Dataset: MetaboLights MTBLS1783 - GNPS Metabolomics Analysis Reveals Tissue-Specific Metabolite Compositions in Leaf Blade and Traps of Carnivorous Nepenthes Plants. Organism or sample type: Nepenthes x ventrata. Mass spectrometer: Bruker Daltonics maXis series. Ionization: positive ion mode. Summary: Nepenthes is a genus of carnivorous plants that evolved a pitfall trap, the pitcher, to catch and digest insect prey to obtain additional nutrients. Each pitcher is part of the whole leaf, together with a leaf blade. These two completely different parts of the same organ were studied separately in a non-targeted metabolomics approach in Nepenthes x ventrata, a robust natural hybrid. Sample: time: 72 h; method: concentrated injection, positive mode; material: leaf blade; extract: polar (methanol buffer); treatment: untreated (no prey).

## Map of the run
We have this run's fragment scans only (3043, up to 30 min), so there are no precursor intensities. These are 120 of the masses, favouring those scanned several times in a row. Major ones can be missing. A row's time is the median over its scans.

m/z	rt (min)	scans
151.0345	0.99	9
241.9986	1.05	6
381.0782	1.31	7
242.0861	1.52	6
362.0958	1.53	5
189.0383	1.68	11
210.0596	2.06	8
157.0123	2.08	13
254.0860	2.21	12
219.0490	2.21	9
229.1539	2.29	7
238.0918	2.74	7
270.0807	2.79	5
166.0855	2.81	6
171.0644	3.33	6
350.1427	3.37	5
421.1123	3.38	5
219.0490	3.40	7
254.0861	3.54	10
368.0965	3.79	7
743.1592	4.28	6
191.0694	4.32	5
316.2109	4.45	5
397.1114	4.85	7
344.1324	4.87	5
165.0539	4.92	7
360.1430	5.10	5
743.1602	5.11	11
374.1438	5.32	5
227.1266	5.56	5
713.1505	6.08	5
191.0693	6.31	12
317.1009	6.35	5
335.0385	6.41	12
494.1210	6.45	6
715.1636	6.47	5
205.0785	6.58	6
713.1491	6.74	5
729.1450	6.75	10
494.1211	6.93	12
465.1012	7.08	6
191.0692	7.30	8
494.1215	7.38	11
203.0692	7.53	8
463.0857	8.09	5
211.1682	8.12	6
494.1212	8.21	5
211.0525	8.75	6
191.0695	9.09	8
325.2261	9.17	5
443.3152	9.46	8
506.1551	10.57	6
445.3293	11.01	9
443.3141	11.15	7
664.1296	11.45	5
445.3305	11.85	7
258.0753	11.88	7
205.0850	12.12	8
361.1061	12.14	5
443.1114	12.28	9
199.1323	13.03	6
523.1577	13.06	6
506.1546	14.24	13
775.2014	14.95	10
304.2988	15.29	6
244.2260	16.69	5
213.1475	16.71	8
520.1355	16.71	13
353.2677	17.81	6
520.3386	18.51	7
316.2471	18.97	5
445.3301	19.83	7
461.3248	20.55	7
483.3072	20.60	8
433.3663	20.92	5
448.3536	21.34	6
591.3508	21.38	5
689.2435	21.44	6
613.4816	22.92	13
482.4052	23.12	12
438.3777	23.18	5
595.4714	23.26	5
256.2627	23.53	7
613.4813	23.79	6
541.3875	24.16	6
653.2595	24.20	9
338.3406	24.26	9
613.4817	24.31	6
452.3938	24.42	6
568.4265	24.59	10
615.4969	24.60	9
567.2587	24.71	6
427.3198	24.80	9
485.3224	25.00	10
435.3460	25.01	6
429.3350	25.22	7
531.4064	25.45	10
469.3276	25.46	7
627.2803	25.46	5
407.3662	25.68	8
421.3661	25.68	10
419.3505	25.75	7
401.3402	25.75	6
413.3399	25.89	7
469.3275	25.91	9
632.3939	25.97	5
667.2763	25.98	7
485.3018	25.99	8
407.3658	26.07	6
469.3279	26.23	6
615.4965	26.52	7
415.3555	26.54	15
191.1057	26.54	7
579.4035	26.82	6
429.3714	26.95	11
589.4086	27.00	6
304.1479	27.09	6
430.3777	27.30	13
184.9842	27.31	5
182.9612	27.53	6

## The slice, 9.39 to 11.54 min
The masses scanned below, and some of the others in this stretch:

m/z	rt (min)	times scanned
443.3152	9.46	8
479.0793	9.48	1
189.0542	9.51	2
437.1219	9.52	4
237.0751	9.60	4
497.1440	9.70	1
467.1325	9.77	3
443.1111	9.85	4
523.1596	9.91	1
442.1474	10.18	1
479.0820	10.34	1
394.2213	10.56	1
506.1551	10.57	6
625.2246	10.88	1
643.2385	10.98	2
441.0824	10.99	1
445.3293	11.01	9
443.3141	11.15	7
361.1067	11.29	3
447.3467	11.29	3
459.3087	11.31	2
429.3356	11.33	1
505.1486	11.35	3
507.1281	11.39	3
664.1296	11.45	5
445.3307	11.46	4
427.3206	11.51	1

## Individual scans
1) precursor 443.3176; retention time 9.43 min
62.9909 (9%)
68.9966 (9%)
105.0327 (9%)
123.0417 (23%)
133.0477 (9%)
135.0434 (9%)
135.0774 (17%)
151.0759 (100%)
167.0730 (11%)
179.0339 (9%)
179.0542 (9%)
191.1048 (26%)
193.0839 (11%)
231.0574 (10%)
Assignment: No formula scored well. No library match.

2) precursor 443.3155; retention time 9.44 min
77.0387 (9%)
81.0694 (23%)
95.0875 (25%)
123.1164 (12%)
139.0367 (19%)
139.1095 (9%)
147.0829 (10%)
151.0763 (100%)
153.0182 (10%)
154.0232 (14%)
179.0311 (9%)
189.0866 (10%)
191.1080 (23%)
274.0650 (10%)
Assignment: Best ion formula, uncertain: C28H43O4+. A better scan would help confirm this.

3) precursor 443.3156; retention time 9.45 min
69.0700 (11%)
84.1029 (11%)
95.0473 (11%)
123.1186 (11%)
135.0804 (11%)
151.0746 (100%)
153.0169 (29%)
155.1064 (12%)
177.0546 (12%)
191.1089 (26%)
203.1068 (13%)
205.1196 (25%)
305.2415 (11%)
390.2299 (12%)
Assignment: Best ion formula, uncertain: C28H43O4+. A better scan would help confirm this.
Fragment ions:
m/z 203.1068 C13H15O2+
m/z 177.0546 C10H9O3+
m/z 155.1064 C9H15O2+
m/z 153.0169 C7H5O4+
m/z 151.0746 C9H11O2+
m/z 135.0804 C9H11O+
m/z 69.0700 C5H9+
Chance of each structure for C28H42O4 [M+H]+:
CC(=CCCC1(C)CCc2c(C)c(O)cc(C)c2O1)CCC=C(C)CCCC(C)C(=O)O: 0.11
CC(C)=CC(O)C(O)C(C)=CCCC(C)=CCCC1(C)CCc2cc(O)c(C)c(C)c2O1: 0.08
other: 0.81

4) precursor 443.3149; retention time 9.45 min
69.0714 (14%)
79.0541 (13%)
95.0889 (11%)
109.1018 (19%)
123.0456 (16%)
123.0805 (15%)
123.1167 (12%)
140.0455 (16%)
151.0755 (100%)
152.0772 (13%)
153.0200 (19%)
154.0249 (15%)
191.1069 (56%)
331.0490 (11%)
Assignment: Best ion formula, uncertain: C28H43O4+.
Fragment ions:
m/z 191.1069 C12H15O2+
m/z 154.0249 C7H6O4+•
m/z 151.0755 C9H11O2+
m/z 140.0455 C7H8O3+•
m/z 123.1167 C9H15+
m/z 123.0805 C8H11O+
m/z 79.0541 C6H7+
Chance of each structure for C28H42O4 [M+H]+:
CC(=CCCC1(C)CCc2c(C)c(O)cc(C)c2O1)CCC=C(C)CCCC(C)C(=O)O: 0.10
other: 0.90

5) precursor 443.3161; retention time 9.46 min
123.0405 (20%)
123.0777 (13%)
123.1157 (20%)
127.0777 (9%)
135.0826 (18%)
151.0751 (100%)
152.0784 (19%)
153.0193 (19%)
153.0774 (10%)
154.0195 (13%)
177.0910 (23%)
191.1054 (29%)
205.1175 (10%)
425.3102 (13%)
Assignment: Best ion formula, uncertain: C28H43O4+. A better scan would help confirm this.
Fragment ions:
m/z 191.1054 C12H15O2+
m/z 177.0910 C11H13O2+
m/z 151.0751 C9H11O2+
m/z 123.1157 C9H15+
Chance of each structure for C28H42O4 [M+H]+:
CC(=CCCC1(C)CCc2c(C)c(O)cc(C)c2O1)CCC=C(C)CCCC(C)C(=O)O: 0.22
CC(C)=CC(O)C(O)C(C)=CCCC(C)=CCCC1(C)CCc2cc(O)c(C)c(C)c2O1: 0.06
COc1cc(C)c(O)c(CC=C(C)CC(O)C=C(C)CCCC(C)C(=O)CC=C(C)C)c1: 0.03
other: 0.69

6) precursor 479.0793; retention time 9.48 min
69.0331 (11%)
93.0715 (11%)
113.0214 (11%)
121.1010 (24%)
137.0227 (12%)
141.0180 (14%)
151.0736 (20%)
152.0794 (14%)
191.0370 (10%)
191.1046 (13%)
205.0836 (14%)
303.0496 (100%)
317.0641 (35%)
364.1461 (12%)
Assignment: Likely Quercetin-3-O-glucuronide, O=C(O)C1OC(Oc2c(-c3ccc(O)c(O)c3)oc3cc(O)cc(O)c3c2=O)C(O)C(O)C1O or a close isomer (C21H18O13, [M+H]+).
Fragment ions:
m/z 317.0641 C16H13O7+ (C5H6O6 lost)
m/z 303.0496 C15H11O7+ (C6H8O6 lost)
m/z 141.0180 C6H5O4+
m/z 137.0227 C7H5O3+
m/z 121.1010 C9H13+
m/z 69.0331 C4H5O+
Chance of each structure for C21H18O13 [M+H]+:
Quercetin-3-O-glucuronide, O=C(O)C1OC(Oc2c(-c3ccc(O)c(O)c3)oc3cc(O)cc(O)c3c2=O)C(O)C(O)C1O: 0.26
other: 0.74

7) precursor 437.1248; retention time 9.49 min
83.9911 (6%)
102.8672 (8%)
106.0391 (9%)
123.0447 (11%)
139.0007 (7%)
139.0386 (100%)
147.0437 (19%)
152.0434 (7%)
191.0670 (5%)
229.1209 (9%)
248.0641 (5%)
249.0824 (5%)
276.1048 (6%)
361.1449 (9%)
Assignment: By mass alone: 139.0386 C7H7O3+, 106.0391 C5H4N3+. No formula scored well. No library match.

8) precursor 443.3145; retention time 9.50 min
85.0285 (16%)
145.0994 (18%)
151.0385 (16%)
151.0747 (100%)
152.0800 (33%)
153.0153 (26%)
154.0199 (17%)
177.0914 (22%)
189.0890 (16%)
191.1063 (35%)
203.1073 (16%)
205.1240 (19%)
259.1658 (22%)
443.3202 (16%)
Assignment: Best ion formula, uncertain: C28H43O4+.

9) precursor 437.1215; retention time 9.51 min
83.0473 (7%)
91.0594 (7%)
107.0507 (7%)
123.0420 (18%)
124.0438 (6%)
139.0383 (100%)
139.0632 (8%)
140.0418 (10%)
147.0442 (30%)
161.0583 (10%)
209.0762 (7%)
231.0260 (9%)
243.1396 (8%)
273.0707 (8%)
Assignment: Likely formula C24H20O8 ([M+H]+, ion C24H21O8+). A better scan would help confirm this.
Fragment ions:
m/z 161.0583 C10H9O2+
m/z 147.0442 C9H7O2+
m/z 139.0383 C7H7O3+

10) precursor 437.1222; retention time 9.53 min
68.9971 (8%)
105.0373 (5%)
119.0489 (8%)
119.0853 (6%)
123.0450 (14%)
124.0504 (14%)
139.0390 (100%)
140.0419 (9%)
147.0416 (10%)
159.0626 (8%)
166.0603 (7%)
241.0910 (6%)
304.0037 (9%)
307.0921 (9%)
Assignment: Best ion formula, uncertain: C24H21O8+.
Fragment ions:
m/z 139.0390 C7H7O3+
m/z 119.0853 C9H11+
m/z 119.0489 C8H7O+
m/z 68.9971 C3HO2+

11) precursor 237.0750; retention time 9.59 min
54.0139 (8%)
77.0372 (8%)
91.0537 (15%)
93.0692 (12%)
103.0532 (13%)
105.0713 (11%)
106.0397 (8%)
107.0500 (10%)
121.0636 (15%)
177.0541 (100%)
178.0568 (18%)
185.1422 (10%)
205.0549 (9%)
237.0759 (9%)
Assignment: Likely formula C12H12O5 ([M+H]+, ion C12H13O5+). A better scan would help confirm this.
Fragment ions:
m/z 237.0759 precursor
m/z 177.0541 C10H9O3+ (C2H4O2 lost)
m/z 121.0636 C8H9O+ (C4H4O4 lost)
m/z 103.0532 C8H7+ (C4H6O5 lost)
m/z 93.0692 C7H9+ (C5H4O5 lost)
m/z 91.0537 C7H7+ (C5H6O5 lost)

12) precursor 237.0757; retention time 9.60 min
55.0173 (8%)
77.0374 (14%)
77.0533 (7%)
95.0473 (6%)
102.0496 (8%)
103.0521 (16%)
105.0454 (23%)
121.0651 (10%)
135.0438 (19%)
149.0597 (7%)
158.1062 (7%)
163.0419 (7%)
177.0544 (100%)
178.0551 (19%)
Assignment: Likely formula C12H12O5 ([M+H]+, ion C12H13O5+). A better scan would help confirm this.
Fragment ions:
m/z 177.0544 C10H9O3+ (C2H4O2 lost)
m/z 149.0597 C9H9O2+ (C3H4O3 lost)
m/z 135.0438 C8H7O2+ (C4H6O3 lost)
m/z 121.0651 C8H9O+ (C4H4O4 lost)
m/z 77.0374 C6H5+ (C6H8O5 lost)
m/z 55.0173 C3H3O+ (C9H10O4 lost)

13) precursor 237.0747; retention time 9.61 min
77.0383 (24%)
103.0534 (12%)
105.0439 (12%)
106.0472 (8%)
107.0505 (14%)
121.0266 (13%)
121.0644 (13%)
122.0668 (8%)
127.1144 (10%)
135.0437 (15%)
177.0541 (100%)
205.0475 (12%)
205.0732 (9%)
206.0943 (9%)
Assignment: Likely formula C12H12O5 ([M+H]+, ion C12H13O5+). A better scan would help confirm this.
Fragment ions:
m/z 177.0541 C10H9O3+ (C2H4O2 lost)
m/z 135.0437 C8H7O2+ (C4H6O3 lost)
m/z 121.0644 C8H9O+ (C4H4O4 lost)
m/z 103.0534 C8H7+ (C4H6O5 lost)
m/z 77.0383 C6H5+ (C6H8O5 lost)

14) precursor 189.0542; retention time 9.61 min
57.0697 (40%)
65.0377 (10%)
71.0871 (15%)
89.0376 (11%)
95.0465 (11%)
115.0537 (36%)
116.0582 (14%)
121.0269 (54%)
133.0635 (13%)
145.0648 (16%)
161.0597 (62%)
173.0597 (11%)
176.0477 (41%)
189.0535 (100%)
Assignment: Best ion formula, uncertain: C11H9O3+.

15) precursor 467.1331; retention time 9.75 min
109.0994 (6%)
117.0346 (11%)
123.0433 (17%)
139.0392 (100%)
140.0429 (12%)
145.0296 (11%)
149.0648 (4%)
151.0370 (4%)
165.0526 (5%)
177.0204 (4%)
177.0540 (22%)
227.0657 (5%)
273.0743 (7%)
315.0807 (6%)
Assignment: Best ion formula, uncertain: C25H23O9+. A better scan would help confirm this.
Fragment ions:
m/z 273.0743 C15H13O5+ (C10H10O4 lost)
m/z 177.0540 C10H9O3+
m/z 139.0392 C7H7O3+
m/z 123.0433 C7H7O2+

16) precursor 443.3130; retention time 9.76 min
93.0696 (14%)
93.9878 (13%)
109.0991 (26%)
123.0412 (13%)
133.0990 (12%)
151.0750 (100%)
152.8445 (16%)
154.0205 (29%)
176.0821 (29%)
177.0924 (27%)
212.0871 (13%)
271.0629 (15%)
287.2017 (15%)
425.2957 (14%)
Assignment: Best ion formula, uncertain: C28H43O4+. Much of the strong signal is not assigned to this ion.

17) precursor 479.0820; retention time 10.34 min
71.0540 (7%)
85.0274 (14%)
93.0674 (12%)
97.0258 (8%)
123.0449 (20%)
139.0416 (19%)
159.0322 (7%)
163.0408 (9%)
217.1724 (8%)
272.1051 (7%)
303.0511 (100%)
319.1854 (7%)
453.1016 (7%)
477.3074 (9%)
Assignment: Best ion formula, uncertain: C21H19O13+.

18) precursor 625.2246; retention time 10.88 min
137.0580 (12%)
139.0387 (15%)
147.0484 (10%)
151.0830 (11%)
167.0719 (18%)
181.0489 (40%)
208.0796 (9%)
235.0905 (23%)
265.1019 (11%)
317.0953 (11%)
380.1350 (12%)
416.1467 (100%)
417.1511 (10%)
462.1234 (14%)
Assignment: By mass alone: 139.0387 C7H7O3+. No formula scored well. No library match.

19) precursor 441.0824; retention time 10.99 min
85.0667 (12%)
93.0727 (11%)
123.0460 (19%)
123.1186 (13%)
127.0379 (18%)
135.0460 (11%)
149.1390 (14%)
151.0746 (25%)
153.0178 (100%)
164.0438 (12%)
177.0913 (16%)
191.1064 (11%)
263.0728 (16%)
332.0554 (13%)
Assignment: Best ion formula, uncertain: C18H14ClF4N6O+. A better scan would help confirm this.

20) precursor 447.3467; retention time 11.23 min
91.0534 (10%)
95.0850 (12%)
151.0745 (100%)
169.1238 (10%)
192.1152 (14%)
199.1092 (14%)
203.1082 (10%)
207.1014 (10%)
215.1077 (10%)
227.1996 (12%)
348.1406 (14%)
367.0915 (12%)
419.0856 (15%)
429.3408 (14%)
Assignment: Composition C28H47O4+; not identified further. A better scan would help confirm this.
Fragment ions:
m/z 227.1996 C14H27O2+
m/z 207.1014 C12H15O3+
m/z 151.0745 C9H11O2+
m/z 95.0850 C7H11+
m/z 91.0534 C7H7+
Chance of each structure for C28H46O4 [M+H]+:
13'-Carboxy-gamma-tocopherol, Cc1c(O)cc2c(c1C)OC(C)(CCCC(C)CCCC(C)CCCC(C)C(=O)O)CC2: 0.12
other: 0.88

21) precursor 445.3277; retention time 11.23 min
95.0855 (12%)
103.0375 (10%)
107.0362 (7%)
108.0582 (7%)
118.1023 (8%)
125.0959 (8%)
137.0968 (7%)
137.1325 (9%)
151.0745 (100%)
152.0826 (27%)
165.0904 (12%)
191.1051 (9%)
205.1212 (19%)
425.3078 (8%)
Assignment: Best ion formula, uncertain: C28H45O4+. A better scan would help confirm this.
Fragment ions:
m/z 205.1212 C13H17O2+
m/z 191.1051 C12H15O2+
m/z 165.0904 C10H13O2+
m/z 152.0826 C9H12O2+•
m/z 151.0745 C9H11O2+
m/z 137.1325 C10H17+
m/z 125.0959 C8H13O+
m/z 95.0855 C7H11+

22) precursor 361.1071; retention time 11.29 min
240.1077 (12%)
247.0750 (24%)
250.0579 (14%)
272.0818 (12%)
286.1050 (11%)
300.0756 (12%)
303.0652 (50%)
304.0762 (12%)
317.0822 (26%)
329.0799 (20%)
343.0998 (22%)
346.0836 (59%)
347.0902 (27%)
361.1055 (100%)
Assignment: Composition C22H17O5+; not identified further. A better scan would help confirm this.

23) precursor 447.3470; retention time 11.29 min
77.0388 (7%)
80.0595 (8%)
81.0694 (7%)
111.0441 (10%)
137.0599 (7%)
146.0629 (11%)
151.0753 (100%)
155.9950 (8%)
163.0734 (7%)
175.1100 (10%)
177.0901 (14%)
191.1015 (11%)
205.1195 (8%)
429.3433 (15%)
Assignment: Best ion formula, uncertain: C28H47O4+. A better scan would help confirm this.
Fragment ions:
m/z 177.0901 C11H13O2+
m/z 151.0753 C9H11O2+
m/z 137.0599 C8H9O2+
m/z 111.0441 C6H7O2+
m/z 81.0694 C6H9+
m/z 77.0388 C6H5+
Chance of each structure for C28H46O4 [M+H]+:
13'-Carboxy-gamma-tocopherol, Cc1c(O)cc2c(c1C)OC(C)(CCCC(C)CCCC(C)CCCC(C)C(=O)O)CC2: 0.15
other: 0.85

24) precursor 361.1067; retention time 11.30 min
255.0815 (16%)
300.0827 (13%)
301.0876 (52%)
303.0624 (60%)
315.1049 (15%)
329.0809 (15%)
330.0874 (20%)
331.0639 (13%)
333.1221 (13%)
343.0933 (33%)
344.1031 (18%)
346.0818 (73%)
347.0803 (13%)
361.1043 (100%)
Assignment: Composition C22H17O5+; not identified further. A better scan would help confirm this.

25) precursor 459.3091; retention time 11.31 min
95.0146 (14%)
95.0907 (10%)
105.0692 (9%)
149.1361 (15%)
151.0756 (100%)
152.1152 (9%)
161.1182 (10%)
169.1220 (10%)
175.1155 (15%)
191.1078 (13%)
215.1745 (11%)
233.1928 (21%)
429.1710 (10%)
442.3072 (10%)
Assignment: Best ion formula, uncertain: C28H43O5+.

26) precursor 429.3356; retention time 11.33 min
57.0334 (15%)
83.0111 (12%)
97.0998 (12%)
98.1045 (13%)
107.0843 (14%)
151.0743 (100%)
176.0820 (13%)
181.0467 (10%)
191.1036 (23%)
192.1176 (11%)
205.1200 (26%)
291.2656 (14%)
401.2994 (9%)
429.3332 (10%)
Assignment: Best ion formula, uncertain: C28H45O3+.
Fragment ions:
m/z 429.3332 precursor
m/z 176.0820 C11H12O2+•
m/z 151.0743 C9H11O2+
m/z 107.0843 C8H11+
m/z 57.0334 C3H5O+

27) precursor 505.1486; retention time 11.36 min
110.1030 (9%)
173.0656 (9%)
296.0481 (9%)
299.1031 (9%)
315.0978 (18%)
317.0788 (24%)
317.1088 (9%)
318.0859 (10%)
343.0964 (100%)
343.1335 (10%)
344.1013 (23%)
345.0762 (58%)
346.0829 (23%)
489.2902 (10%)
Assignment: Likely metal adduct ion.

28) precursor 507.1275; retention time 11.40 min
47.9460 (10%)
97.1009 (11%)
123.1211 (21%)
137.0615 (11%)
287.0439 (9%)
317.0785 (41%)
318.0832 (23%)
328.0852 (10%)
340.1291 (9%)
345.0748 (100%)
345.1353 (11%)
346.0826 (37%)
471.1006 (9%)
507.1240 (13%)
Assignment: Losses from the precursor: C6H10O5 to 345.0748. By mass alone: 97.1009 C7H13+. No formula scored well. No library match.

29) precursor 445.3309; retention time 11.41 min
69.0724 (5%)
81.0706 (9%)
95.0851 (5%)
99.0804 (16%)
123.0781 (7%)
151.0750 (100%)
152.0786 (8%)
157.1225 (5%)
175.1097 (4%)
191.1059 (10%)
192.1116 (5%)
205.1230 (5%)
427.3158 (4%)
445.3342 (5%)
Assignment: Composition C28H45O4+; not identified further. A better scan would help confirm this.
Fragment ions:
m/z 445.3342 precursor
m/z 191.1059 C12H15O2+
m/z 157.1225 C9H17O2+
m/z 151.0750 C9H11O2+
m/z 99.0804 C6H11O+
m/z 95.0851 C7H11+

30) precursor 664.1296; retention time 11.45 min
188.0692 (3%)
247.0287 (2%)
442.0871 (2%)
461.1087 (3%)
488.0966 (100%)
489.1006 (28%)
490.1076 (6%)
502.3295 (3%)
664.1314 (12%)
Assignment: Best ion formula, uncertain: C32H26NO15+.
Fragment ions:
m/z 664.1314 precursor
m/z 488.0966 C26H18NO9+ (C6H8O6 lost)

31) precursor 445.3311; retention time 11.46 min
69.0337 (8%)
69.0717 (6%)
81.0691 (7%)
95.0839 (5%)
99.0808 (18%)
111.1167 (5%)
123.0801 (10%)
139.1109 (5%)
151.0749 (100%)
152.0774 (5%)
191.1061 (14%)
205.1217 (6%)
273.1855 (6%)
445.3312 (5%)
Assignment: Best ion formula, uncertain: C28H45O4+.
Fragment ions:
m/z 445.3312 precursor
m/z 205.1217 C13H17O2+
m/z 191.1061 C12H15O2+
m/z 151.0749 C9H11O2+
m/z 139.1109 C9H15O+
m/z 123.0801 C8H11O+
m/z 111.1167 C8H15+
m/z 99.0808 C6H11O+
m/z 81.0691 C6H9+
m/z 69.0337 C4H5O+

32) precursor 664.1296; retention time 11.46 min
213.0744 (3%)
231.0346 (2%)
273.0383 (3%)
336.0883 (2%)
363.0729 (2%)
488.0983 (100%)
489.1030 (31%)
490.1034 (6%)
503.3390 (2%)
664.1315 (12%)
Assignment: Best ion formula, uncertain: C32H26NO15+.

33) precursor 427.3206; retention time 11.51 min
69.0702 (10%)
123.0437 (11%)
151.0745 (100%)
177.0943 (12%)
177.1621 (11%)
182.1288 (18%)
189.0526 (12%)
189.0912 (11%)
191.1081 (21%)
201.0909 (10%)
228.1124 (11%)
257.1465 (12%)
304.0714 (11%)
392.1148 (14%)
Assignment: By mass alone: 123.0437 C7H7O2+, 69.0702 C5H9+. No formula scored well. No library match.

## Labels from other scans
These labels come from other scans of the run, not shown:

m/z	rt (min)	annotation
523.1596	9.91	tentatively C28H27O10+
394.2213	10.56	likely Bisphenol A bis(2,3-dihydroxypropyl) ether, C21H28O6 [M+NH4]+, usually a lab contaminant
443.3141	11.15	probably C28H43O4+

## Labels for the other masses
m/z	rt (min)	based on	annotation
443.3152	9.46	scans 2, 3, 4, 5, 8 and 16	tentatively C28H43O4+
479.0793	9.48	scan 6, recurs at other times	likely Quercetin-3-O-glucuronide or an isomer, C21H18O13 [M+H]+ (perhaps background, or a peak's tail)
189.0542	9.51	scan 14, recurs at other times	tentatively C11H9O3+ (perhaps background, or a peak's tail)
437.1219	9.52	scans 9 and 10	probably C24H20O8 [M+H]+
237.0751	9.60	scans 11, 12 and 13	probably C12H12O5 [M+H]+
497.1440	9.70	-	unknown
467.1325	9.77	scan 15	tentatively C25H23O9+
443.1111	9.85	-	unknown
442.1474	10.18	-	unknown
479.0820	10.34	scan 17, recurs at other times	tentatively C21H19O13+ (perhaps background, or a peak's tail)
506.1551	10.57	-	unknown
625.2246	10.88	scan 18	unknown
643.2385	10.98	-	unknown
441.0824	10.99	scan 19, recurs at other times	tentatively C18H14ClF4N6O+ (perhaps background, or a peak's tail)
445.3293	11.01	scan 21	tentatively C28H45O4+
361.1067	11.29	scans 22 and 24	probably C22H17O5+
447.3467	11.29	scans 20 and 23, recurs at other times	probably C28H47O4+ (perhaps background, or a peak's tail)
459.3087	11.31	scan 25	tentatively C28H43O5+
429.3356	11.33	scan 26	tentatively C28H45O3+
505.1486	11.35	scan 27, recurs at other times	probably a metal adduct ion (perhaps background, or a peak's tail)
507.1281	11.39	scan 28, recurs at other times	unknown (perhaps background, or a peak's tail)
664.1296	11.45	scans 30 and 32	tentatively C32H26NO15+
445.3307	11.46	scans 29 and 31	probably C28H45O4+
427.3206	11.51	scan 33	unknown